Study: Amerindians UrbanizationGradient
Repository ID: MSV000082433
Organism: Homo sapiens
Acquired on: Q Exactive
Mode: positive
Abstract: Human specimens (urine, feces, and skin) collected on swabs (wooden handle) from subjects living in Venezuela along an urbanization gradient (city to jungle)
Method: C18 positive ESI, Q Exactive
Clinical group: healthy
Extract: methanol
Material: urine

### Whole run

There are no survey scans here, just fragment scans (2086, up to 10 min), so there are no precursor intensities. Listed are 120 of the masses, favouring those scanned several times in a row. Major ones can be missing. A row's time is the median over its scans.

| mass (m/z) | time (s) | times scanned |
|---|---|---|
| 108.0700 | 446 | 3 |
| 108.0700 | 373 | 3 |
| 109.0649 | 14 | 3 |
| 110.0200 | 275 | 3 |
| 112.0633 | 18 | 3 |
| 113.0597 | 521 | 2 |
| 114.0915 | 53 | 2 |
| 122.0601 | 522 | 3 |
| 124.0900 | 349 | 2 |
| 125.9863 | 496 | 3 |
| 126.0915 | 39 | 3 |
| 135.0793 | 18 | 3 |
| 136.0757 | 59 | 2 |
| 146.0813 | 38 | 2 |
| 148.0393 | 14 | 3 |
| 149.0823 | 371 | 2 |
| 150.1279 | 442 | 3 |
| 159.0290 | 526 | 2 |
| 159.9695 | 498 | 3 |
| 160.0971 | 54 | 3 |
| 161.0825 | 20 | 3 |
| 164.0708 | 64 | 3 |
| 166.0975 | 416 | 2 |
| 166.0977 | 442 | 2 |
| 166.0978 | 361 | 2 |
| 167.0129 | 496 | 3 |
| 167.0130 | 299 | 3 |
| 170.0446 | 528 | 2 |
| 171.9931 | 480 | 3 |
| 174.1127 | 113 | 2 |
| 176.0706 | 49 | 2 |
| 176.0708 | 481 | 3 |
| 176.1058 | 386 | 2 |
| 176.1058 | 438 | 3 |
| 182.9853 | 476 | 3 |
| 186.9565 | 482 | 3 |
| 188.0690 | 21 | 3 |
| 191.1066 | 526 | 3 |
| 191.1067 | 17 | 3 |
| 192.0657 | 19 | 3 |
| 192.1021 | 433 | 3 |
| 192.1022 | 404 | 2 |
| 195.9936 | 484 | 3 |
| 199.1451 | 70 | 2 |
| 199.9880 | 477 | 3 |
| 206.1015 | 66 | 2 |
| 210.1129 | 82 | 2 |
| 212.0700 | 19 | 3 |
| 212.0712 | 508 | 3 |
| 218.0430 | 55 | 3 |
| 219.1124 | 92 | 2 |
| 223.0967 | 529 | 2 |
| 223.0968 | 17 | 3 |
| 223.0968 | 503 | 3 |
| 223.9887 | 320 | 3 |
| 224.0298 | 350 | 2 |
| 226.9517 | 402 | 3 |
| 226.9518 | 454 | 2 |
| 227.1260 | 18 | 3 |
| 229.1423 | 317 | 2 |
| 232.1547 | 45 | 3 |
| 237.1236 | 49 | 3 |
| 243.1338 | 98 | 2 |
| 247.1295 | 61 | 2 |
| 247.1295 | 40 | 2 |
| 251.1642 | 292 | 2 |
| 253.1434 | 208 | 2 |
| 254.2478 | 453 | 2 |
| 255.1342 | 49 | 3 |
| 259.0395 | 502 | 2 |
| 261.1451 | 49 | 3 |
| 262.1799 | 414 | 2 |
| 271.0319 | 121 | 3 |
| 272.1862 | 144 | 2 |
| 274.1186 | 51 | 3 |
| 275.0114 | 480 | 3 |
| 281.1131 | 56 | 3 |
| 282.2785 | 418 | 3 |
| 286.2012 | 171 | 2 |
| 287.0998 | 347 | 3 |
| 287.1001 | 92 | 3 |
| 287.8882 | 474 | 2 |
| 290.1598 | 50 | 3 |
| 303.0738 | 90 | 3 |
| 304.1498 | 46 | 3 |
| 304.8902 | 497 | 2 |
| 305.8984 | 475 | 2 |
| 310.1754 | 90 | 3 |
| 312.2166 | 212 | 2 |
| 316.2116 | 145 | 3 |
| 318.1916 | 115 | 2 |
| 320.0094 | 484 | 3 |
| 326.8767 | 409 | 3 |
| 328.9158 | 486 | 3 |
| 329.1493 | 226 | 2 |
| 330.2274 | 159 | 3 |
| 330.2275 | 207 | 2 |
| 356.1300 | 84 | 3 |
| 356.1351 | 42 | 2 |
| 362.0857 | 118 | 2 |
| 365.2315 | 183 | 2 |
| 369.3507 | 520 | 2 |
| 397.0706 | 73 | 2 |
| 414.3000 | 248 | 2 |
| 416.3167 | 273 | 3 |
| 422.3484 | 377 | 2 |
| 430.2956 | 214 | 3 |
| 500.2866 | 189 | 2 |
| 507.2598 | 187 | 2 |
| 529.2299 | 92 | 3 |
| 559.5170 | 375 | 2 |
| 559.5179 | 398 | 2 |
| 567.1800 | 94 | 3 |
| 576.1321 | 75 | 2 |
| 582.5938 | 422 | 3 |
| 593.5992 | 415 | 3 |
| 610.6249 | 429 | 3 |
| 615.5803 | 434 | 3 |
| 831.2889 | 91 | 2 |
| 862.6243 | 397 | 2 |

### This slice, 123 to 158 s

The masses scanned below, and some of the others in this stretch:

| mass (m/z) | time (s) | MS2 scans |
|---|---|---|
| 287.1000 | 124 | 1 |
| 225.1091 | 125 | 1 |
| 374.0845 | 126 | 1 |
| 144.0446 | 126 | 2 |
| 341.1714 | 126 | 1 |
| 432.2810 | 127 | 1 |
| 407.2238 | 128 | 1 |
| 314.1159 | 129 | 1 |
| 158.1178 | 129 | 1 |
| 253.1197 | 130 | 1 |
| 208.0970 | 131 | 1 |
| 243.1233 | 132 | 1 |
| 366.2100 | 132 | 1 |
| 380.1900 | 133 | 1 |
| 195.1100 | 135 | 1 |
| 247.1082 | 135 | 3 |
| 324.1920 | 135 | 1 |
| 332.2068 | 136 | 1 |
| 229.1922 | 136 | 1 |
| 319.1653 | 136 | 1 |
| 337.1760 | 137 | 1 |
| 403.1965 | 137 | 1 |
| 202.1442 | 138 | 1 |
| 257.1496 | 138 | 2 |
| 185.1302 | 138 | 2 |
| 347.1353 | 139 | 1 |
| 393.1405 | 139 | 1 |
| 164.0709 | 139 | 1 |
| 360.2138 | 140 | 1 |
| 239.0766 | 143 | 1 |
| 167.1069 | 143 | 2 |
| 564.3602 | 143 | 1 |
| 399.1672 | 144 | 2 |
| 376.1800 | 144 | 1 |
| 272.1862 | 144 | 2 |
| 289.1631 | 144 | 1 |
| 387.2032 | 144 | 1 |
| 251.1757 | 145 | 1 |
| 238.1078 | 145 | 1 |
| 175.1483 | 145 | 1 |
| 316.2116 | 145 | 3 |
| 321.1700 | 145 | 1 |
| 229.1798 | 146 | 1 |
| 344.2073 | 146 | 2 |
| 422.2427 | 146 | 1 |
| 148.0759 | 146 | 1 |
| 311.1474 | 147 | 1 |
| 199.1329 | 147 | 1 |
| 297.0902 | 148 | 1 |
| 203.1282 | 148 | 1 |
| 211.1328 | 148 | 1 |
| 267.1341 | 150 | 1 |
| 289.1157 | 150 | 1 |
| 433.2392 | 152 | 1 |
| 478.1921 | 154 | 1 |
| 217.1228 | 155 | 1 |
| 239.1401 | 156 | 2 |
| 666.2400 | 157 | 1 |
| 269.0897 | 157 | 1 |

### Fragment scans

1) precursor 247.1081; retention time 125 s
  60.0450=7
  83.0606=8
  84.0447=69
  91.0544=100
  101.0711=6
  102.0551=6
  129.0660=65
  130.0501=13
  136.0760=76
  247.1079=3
Likely Phenylacetylglutamine, NC(=O)CCC(NC(=O)Cc1ccccc1)C(=O)O (C13H16N2O4, [M+H-H2O]+). Confidence 0.88. Class: Carboxylic acids and derivatives.
Ranked candidates:
Phenylacetylglutamine, NC(=O)CCC(NC(=O)Cc1ccccc1)C(=O)O as [M+H-H2O]+ (0.88)
Antineoplaston A10, O=C1CCC(NC(=O)Cc2ccccc2)C(=O)N1 as [M+H]+ (0.07)
none of these (0.05)
Fragment ions:
60.0450: C2H6NO+
83.0606: C4H7N2+
84.0447: C4H6NO+
91.0544: C7H7+ benzyl/tropylium
101.0711: C4H9N2O+
102.0551: C4H8NO2+
129.0660: C5H9N2O2+
130.0501: C5H8NO3+
136.0760: C8H10NO+
247.1079: C13H15N2O3+ (precursor)

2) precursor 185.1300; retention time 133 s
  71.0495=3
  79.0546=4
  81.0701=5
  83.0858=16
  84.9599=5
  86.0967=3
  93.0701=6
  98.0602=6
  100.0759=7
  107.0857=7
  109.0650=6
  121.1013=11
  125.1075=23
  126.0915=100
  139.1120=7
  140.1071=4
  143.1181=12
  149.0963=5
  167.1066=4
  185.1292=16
Likely formula C9H16N2O2 ([M+H]+, ion C9H17N2O2+). Confidence 0.81.
Ranked candidates for C9H16N2O2 [M+H]+:
N-[3-(2-oxopyrrolidin-1-yl)propyl]acetamide, CC(=O)NCCCN1CCCC1=O (0.35)
none of these (0.65)
Fragment ions:
81.0701: C6H9+
83.0858: C6H11+
93.0701: C7H9+
98.0602: C5H8NO+
100.0759: C5H10NO+
107.0857: C8H11+
109.0650: C7H9O+
125.1075: C7H13N2+
126.0915: C7H12NO+
140.1071: C8H14NO+
143.1181: C7H15N2O+
185.1292: C9H17N2O2+ (precursor)

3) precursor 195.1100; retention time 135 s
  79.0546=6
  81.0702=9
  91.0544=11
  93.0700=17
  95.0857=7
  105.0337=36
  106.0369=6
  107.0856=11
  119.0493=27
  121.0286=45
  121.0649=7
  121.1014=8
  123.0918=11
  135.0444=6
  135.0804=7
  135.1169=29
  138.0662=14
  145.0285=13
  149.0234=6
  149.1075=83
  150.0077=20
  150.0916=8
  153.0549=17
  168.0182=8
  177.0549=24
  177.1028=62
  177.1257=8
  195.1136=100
Likely formula C10H14N2O2 ([M+H]+, ion C10H15N2O2+). Confidence 0.86.
Fragment ions:
79.0546: C6H7+
81.0702: C6H9+
91.0544: C7H7+
93.0700: C7H9+
95.0857: C7H11+
105.0337: C7H5O+
107.0856: C8H11+
119.0493: C8H7O+
121.0286: C7H5O2+
121.0649: C8H9O+
121.1014: C9H13+
123.0918: C7H11N2+
135.0444: C8H7O2+
135.0804: C9H11O+
149.1075: C9H13N2+
150.0916: C9H12NO+
177.1028: C10H13N2O+
195.1136: C10H15N2O2+ (precursor)

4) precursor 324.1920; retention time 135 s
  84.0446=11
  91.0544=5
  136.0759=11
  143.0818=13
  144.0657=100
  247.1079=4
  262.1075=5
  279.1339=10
Ion formula probably C16H26N3O4+. Another ion of the same compound would help confirm this. Confidence 0.85.
Fragment ions:
84.0446: C4H6NO+
91.0544: C7H7+
136.0759: C8H10NO+
143.0818: C6H11N2O2+
144.0657: C6H10NO3+
247.1079: C13H15N2O3+
279.1339: C14H19N2O4+

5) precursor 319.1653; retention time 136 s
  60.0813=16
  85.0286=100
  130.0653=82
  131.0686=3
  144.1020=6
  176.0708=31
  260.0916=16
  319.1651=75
[M+H]+ of C17H22N2O4; best candidate, uncertain: C[N+](C)(C)CC(CC(=O)[O-])OC(=O)Cc1c[nH]c2ccccc12. Confidence 0.63. Class: Indoles and derivatives.
Ranked candidates for C17H22N2O4 [M+H]+:
C[N+](C)(C)CC(CC(=O)[O-])OC(=O)Cc1c[nH]c2ccccc12 (0.63)
none of these (0.37)
Fragment ions:
60.0813: C3H10N+
85.0286: C4H5O2+
130.0653: C9H8N+
144.1020: C7H14NO2+
176.0708: C10H10NO2+
260.0916: C14H14NO4+
319.1651: C17H23N2O4+ (precursor)

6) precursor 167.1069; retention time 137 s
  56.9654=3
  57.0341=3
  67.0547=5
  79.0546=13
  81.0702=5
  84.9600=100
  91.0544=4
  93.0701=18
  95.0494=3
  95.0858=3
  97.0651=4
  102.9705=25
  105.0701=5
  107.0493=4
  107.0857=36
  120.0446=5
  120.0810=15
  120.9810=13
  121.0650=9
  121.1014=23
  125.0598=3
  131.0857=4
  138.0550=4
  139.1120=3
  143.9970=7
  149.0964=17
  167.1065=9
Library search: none. No formula scored well. Losses from the precursor: H2O to 149.0964, CH2O2 to 121.1014, C2H4O2 to 107.0857. Fragments with one fitting formula: 149.0964 C10H13O+, 121.1014 C9H13+, 120.0810 C8H10N+, 107.0857 C8H11+, 105.0701 C8H9+, 93.0701 C7H9+, 79.0546 C6H7+, 67.0547 C5H7+.

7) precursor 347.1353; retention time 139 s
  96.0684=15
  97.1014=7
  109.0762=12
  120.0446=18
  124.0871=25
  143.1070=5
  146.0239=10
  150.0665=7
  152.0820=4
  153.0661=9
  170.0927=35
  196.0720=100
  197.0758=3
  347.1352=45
Ion formula probably C16H19N4O5+. The call may need more than this one scan. Confidence 0.60.
Fragment ions:
97.1014: C7H13+
109.0762: C6H9N2+
120.0446: C7H6NO+
124.0871: C6H10N3+
143.1070: C8H15O2+
150.0665: C7H8N3O+
152.0820: C7H10N3O+
153.0661: C7H9N2O2+
170.0927: C7H12N3O2+
196.0720: C8H10N3O3+
347.1352: C16H19N4O5+ (precursor)

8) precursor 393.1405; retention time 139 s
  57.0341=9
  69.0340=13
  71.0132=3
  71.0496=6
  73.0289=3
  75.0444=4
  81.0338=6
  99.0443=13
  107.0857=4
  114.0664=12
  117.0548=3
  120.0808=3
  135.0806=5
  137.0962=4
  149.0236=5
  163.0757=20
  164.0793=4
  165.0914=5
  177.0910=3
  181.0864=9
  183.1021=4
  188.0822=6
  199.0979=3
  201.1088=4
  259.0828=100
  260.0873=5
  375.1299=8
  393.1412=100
Likely formula C17H20N4O7 ([M+H]+, ion C17H21N4O7+). Confidence 0.78. Class: Pteridines and derivatives.
Ranked candidates for C17H20N4O7 [M+H]+:
Cc1cc2nc3c(=O)[nH]c(=O)nc-3n(CC(O)C(O)C(O)CO)c2cc1CO (0.06)
Riboflavol, Cc1cc2nc3c(=O)n(O)c(=O)nc-3n(CC(O)C(O)C(O)CO)c2cc1C (0.05)
Cc1cc2c(nc3c(=O)[nH]c(=O)nc-3n2CC(O)C(O)C(O)CO)c(O)c1C (in silico) (0.03)
none of these (0.86)
Fragment ions:
57.0341: C3H5O+
69.0340: C4H5O+
71.0496: C4H7O+
75.0444: C3H7O2+
81.0338: C5H5O+
99.0443: C5H7O2+
114.0664: C4H8N3O+
135.0806: C9H11O+
149.0236: C8H5O3+
163.0757: C10H11O2+
165.0914: C10H13O2+
181.0864: C10H13O3+
183.1021: C10H15O3+
188.0822: C10H10N3O+
375.1299: C17H19N4O6+
393.1412: C17H21N4O7+ (precursor)

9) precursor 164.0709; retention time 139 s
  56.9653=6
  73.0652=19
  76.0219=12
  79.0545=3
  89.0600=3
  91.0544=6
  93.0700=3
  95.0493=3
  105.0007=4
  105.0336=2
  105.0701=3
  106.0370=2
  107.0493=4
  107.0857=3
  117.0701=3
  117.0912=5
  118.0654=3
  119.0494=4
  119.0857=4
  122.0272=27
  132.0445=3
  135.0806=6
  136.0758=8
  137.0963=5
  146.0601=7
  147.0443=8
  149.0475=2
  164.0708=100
Composition C9H10NO2+; not identified further.

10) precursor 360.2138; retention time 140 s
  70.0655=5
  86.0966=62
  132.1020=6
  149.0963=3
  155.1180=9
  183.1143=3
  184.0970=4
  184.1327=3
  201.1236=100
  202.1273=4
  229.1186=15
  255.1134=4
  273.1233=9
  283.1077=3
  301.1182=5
Tentatively Asp-Ile-Ile, CCC(C)C(NC(=O)C(NC(=O)C(N)CC(=O)O)C(C)CC)C(=O)O or a related isomer (C16H29N3O6, [M+H]+). Confidence 0.51.
Fragment ions:
70.0655: C4H8N+
86.0966: C5H12N+
132.1020: C6H14NO2+
155.1180: C8H15N2O+
201.1236: C9H17N2O3+
229.1186: C10H17N2O4+

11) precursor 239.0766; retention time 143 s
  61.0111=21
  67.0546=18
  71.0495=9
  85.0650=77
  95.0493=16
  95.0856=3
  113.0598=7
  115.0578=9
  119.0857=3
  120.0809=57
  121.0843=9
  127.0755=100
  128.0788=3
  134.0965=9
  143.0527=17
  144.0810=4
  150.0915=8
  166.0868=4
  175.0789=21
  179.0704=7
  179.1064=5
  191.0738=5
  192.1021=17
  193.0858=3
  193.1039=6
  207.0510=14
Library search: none. No formula scored well. Losses from the precursor: CH4O to 207.0510. Fragments with one fitting formula: 71.0495 C4H7O+.

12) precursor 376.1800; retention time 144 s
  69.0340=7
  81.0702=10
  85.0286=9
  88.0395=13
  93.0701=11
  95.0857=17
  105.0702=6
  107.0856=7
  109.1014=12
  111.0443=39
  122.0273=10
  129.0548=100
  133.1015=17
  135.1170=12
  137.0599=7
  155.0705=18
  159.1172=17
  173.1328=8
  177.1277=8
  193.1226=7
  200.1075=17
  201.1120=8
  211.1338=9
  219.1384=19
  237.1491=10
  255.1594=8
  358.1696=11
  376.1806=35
Ion formula probably C17H30NO6S+. Confidence 0.71.
Fragment ions:
69.0340: C4H5O+
81.0702: C6H9+
85.0286: C4H5O2+
88.0395: C3H6NO2+
93.0701: C7H9+
95.0857: C7H11+
105.0702: C8H9+
107.0856: C8H11+
109.1014: C8H13+
111.0443: C6H7O2+
122.0273: C3H8NO2S+
129.0548: C6H9O3+
133.1015: C10H13+
135.1170: C10H15+
137.0599: C8H9O2+
155.0705: C8H11O3+
159.1172: C12H15+
173.1328: C13H17+
177.1277: C12H17O+
193.1226: C12H17O2+
200.1075: C13H14NO+
211.1338: C12H19O3+
219.1384: C14H19O2+
237.1491: C14H21O3+
255.1594: C14H23O4+
358.1696: C17H28NO5S+
376.1806: C17H30NO6S+ (precursor)

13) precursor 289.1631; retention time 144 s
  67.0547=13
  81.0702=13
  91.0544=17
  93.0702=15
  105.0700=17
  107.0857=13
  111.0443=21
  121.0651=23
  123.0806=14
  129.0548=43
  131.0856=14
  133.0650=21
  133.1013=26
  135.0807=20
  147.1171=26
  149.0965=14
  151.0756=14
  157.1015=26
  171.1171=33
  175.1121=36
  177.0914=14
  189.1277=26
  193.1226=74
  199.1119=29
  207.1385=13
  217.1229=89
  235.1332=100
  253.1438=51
Likely formula C14H24O6 ([M+H]+, ion C14H25O6+). Confidence 0.96.
Fragment ions:
67.0547: C5H7+
81.0702: C6H9+
91.0544: C7H7+
93.0702: C7H9+
105.0700: C8H9+
107.0857: C8H11+
111.0443: C6H7O2+
121.0651: C8H9O+
123.0806: C8H11O+
129.0548: C6H9O3+
131.0856: C10H11+
133.0650: C9H9O+
133.1013: C10H13+
135.0807: C9H11O+
147.1171: C11H15+
149.0965: C10H13O+
151.0756: C9H11O2+
157.1015: C12H13+
171.1171: C13H15+
175.1121: C12H15O+
177.0914: C11H13O2+
189.1277: C13H17O+
193.1226: C12H17O2+
199.1119: C14H15O+
207.1385: C13H19O2+
217.1229: C14H17O2+
235.1332: C14H19O3+
253.1438: C14H21O4+

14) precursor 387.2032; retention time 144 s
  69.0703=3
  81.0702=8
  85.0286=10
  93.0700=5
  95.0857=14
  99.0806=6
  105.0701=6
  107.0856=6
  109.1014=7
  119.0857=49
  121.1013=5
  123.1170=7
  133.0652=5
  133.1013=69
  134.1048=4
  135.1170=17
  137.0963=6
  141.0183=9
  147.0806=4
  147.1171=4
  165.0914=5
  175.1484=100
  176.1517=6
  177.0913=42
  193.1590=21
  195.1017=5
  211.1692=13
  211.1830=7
Composition C19H31O8+; not identified further. Possibly formed in the source. Confidence 0.99.
Fragment ions:
81.0702: C6H9+
85.0286: C4H5O2+
93.0700: C7H9+
95.0857: C7H11+
99.0806: C6H11O+
105.0701: C8H9+
107.0856: C8H11+
109.1014: C8H13+
119.0857: C9H11+
121.1013: C9H13+
123.1170: C9H15+
133.0652: C9H9O+
133.1013: C10H13+
135.1170: C10H15+
137.0963: C9H13O+
141.0183: C6H5O4+
147.0806: C10H11O+
147.1171: C11H15+
165.0914: C10H13O2+
175.1484: C13H19+
177.0913: C11H13O2+
193.1590: C13H21O+
195.1017: C11H15O3+
211.1692: C13H23O2+

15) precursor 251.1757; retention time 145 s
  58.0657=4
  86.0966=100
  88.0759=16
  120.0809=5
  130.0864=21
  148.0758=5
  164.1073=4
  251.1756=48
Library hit: Lidocaine-N-Oxide; C14H22N2O2; [M+H]+; CC[N+]([O-])(CC)CC(=O)Nc1c(C)cccc1C.
Fragment ions:
58.0657: C3H8N+
86.0966: C5H12N+
88.0759: C4H10NO+
120.0809: C8H10N+
130.0864: C6H12NO2+
148.0758: C9H10NO+
164.1073: C10H14NO+
251.1756: C14H23N2O2+ (precursor)

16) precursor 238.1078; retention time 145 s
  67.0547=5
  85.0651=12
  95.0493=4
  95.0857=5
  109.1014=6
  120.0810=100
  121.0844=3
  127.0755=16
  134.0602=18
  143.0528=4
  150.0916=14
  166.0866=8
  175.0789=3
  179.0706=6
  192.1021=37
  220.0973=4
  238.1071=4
Likely formula C12H15NO4 ([M+H]+, ion C12H16NO4+). Confidence 0.95.
Ranked candidates for C12H15NO4 [M+H]+:
N-lactoyl-phenylalanine, CC(O)C(=O)NC(Cc1ccccc1)C(=O)O (0.21)
none of these (0.79)
Fragment ions:
67.0547: C5H7+
85.0651: C5H9O+
95.0857: C7H11+
109.1014: C8H13+
120.0810: C8H10N+
127.0755: C7H11O2+
134.0602: C8H8NO+
150.0916: C9H12NO+
166.0866: C9H12NO2+
179.0706: C10H11O3+
192.1021: C11H14NO2+
220.0973: C12H14NO3+
238.1071: C12H16NO4+ (precursor)

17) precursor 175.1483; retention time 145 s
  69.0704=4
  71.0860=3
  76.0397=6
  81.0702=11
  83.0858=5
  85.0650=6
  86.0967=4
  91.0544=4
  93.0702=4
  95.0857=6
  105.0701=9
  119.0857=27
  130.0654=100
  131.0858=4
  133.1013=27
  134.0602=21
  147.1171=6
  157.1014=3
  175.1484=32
Composition C13H19+; not identified further. Much of the strong signal is not assigned to this ion.

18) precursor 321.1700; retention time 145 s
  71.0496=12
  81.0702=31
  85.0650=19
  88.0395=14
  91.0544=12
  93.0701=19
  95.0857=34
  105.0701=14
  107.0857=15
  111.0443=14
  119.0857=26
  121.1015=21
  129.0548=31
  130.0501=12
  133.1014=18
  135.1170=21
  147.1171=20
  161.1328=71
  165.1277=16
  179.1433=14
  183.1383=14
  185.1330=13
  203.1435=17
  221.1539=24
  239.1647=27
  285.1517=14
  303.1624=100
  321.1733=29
Ion formula probably C18H25O5+. Confidence 0.83.
Fragment ions:
71.0496: C4H7O+
81.0702: C6H9+
85.0650: C5H9O+
91.0544: C7H7+
93.0701: C7H9+
95.0857: C7H11+
105.0701: C8H9+
107.0857: C8H11+
111.0443: C6H7O2+
119.0857: C9H11+
121.1015: C9H13+
129.0548: C6H9O3+
133.1014: C10H13+
135.1170: C10H15+
147.1171: C11H15+
161.1328: C12H17+
165.1277: C11H17O+
179.1433: C12H19O+
183.1383: C11H19O2+
185.1330: C14H17+
203.1435: C14H19O+
221.1539: C14H21O2+
239.1647: C14H23O3+
321.1733: C18H25O5+ (precursor)

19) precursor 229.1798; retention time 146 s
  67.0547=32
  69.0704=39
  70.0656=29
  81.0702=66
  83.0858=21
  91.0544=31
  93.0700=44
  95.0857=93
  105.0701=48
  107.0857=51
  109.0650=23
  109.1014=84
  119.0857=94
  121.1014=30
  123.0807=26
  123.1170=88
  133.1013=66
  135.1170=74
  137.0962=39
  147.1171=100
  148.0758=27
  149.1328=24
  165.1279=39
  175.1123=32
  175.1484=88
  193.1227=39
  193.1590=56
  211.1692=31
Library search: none. No formula scored well. Losses from the precursor: H2O to 211.1692, 2 H2O to 193.1590, 3 H2O to 175.1484. Fragments with one fitting formula: 123.1170 C9H15+, 109.1014 C8H13+, 95.0857 C7H11+, 83.0858 C6H11+, 81.0702 C6H9+, 69.0704 C5H9+, 67.0547 C5H7+.

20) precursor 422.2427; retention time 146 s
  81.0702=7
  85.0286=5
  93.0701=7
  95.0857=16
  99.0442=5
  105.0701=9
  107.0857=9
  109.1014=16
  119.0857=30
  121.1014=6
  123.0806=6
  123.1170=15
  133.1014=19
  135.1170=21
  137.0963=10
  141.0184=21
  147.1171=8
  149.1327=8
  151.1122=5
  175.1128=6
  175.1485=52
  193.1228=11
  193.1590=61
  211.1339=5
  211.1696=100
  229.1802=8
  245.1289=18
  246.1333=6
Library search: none. No formula scored well. Fragments with one fitting formula: 149.1327 C11H17+, 147.1171 C11H15+, 135.1170 C10H15+, 133.1014 C10H13+, 123.1170 C9H15+, 121.1014 C9H13+, 119.0857 C9H11+, 109.1014 C8H13+, 107.0857 C8H11+, 105.0701 C8H9+, 95.0857 C7H11+, 93.0701 C7H9+, 81.0702 C6H9+.

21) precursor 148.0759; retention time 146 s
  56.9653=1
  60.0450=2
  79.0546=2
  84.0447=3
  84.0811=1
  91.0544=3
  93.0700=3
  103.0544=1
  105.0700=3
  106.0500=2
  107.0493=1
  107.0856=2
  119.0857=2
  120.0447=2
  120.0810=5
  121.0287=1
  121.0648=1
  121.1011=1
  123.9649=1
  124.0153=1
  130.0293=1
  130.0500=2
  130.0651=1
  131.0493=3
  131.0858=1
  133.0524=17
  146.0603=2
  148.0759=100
Composition C9H10NO+; not identified further. Confidence 1.00.
Fragment ions:
60.0450: C2H6NO+
79.0546: C6H7+
84.0447: C4H6NO+
91.0544: C7H7+
93.0700: C7H9+
103.0544: C8H7+
105.0700: C8H9+
107.0493: C7H7O+
120.0447: C7H6NO+
120.0810: C8H10N+
121.0648: C8H9O+
130.0651: C9H8N+
131.0493: C9H7O+
133.0524: C8H7NO+•
148.0759: C9H10NO+ (precursor)

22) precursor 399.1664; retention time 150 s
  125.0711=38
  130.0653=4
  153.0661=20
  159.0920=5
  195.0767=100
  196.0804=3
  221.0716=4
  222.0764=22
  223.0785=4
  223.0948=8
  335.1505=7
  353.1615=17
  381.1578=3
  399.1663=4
Likely formula C20H22N4O5 ([M+H]+, ion C20H23N4O5+). Confidence 0.98.
Ranked candidates for C20H22N4O5 [M+H]+:
O=C(CC1NC(=O)C2CCCN2C1=O)NC(Cc1c[nH]c2ccccc12)C(=O)O (in silico) (0.21)
none of these (0.79)
Fragment ions:
125.0711: C6H9N2O+
130.0653: C9H8N+
153.0661: C7H9N2O2+
159.0920: C10H11N2+
195.0767: C9H11N2O3+
222.0764: C11H12NO4+
335.1505: C19H19N4O2+
353.1615: C19H21N4O3+
399.1663: C20H23N4O5+ (precursor)

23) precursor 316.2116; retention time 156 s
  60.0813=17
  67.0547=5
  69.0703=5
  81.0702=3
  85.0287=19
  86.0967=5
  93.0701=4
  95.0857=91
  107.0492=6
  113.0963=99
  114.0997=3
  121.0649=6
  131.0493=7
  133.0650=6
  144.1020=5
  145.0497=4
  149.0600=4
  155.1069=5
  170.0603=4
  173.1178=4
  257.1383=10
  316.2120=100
Likely formula C16H29NO5 ([M+H]+, ion C16H30NO5+). Confidence 0.88.
Fragment ions:
60.0813: C3H10N+
67.0547: C5H7+
69.0703: C5H9+
85.0287: C4H5O2+
86.0967: C5H12N+
95.0857: C7H11+
107.0492: C7H7O+
113.0963: C7H13O+
121.0649: C8H9O+
131.0493: C9H7O+
133.0650: C9H9O+
144.1020: C7H14NO2+
155.1069: C9H15O2+
257.1383: C13H21O5+
316.2120: C16H30NO5+ (precursor)

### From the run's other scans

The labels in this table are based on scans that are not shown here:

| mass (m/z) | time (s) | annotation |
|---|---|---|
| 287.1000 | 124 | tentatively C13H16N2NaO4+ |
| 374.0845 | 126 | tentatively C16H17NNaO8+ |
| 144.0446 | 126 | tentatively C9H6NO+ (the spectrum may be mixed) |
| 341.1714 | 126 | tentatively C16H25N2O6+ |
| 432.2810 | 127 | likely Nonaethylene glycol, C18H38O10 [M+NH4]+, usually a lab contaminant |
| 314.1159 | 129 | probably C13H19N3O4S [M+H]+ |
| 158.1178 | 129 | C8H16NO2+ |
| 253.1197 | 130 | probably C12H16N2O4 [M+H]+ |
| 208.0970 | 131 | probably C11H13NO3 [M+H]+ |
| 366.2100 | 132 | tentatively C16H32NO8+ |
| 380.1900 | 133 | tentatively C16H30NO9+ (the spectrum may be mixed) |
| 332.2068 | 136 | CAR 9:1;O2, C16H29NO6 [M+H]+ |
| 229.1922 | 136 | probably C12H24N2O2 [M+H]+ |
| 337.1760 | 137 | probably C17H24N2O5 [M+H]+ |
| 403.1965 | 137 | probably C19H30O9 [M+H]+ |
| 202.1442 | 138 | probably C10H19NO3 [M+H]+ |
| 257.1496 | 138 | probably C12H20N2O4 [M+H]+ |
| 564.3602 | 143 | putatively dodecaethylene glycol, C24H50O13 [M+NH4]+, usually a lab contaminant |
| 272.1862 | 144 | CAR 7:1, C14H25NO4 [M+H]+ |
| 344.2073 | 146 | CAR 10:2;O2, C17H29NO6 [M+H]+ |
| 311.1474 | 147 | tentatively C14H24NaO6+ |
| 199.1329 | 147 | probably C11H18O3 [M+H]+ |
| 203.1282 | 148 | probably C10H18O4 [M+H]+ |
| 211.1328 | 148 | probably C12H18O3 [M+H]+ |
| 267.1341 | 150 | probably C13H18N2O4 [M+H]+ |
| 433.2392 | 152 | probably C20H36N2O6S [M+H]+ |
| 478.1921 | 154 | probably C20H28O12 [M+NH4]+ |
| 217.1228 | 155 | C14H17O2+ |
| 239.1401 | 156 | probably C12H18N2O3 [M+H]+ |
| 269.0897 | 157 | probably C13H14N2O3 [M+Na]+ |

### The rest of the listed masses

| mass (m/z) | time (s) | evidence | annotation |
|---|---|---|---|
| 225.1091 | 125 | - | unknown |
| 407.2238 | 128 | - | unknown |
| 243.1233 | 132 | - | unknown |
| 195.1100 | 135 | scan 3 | probably C10H14N2O2 [M+H]+ |
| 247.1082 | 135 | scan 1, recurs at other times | likely Phenylacetylglutamine, C13H16N2O4 [M+H-H2O]+ (perhaps background, or a peak's tail) |
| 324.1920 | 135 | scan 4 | tentatively C16H26N3O4+ |
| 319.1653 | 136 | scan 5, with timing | tentatively C[N+](C)(C)CC(CC(=O)[O-])OC(=O)Cc1c[nH]c2ccccc12, C17H22N2O4 [M+H]+, though it may just be [M+H-H2O]+ of the molecule that gives 337.1760 (C17H24N2O5) |
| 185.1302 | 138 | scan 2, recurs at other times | probably C9H16N2O2 [M+H]+ (perhaps background, or a peak's tail) |
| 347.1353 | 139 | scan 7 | tentatively C16H19N4O5+ |
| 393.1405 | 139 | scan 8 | probably C17H20N4O7 [M+H]+ |
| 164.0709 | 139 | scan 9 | probably C9H10NO2+ |
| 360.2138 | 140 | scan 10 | tentatively Asp-Ile-Ile or an isomer, C16H29N3O6 [M+H]+ |
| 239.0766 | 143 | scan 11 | unknown |
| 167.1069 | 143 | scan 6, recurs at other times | unknown (perhaps background, or a peak's tail) |
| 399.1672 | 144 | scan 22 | probably C20H22N4O5 [M+H]+ |
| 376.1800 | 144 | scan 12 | tentatively C17H30NO6S+ |
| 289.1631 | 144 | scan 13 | probably C14H24O6 [M+H]+ |
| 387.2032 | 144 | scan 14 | C19H31O8+ |
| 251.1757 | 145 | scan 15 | putatively Lidocaine-N-Oxide, C14H22N2O2 [M+H]+ |
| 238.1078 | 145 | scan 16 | probably C12H15NO4 [M+H]+ |
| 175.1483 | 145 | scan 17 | probably C13H19+ (the spectrum may be mixed) |
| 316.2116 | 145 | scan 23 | probably C16H29NO5 [M+H]+ |
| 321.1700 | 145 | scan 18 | tentatively C18H25O5+ |
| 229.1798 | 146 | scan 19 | unknown |
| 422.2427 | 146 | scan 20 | unknown |
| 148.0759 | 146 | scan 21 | C9H10NO+ |
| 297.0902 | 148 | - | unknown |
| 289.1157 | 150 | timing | probably [M+Na]+ of the molecule that gives 267.1341 (C13H18N2O4) |
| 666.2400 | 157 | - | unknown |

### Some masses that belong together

- At 150 s, 2 masses probably come from one molecule, C13H18N2O4: 267.1341 [M+H]+ and 289.1157 [M+Na]+.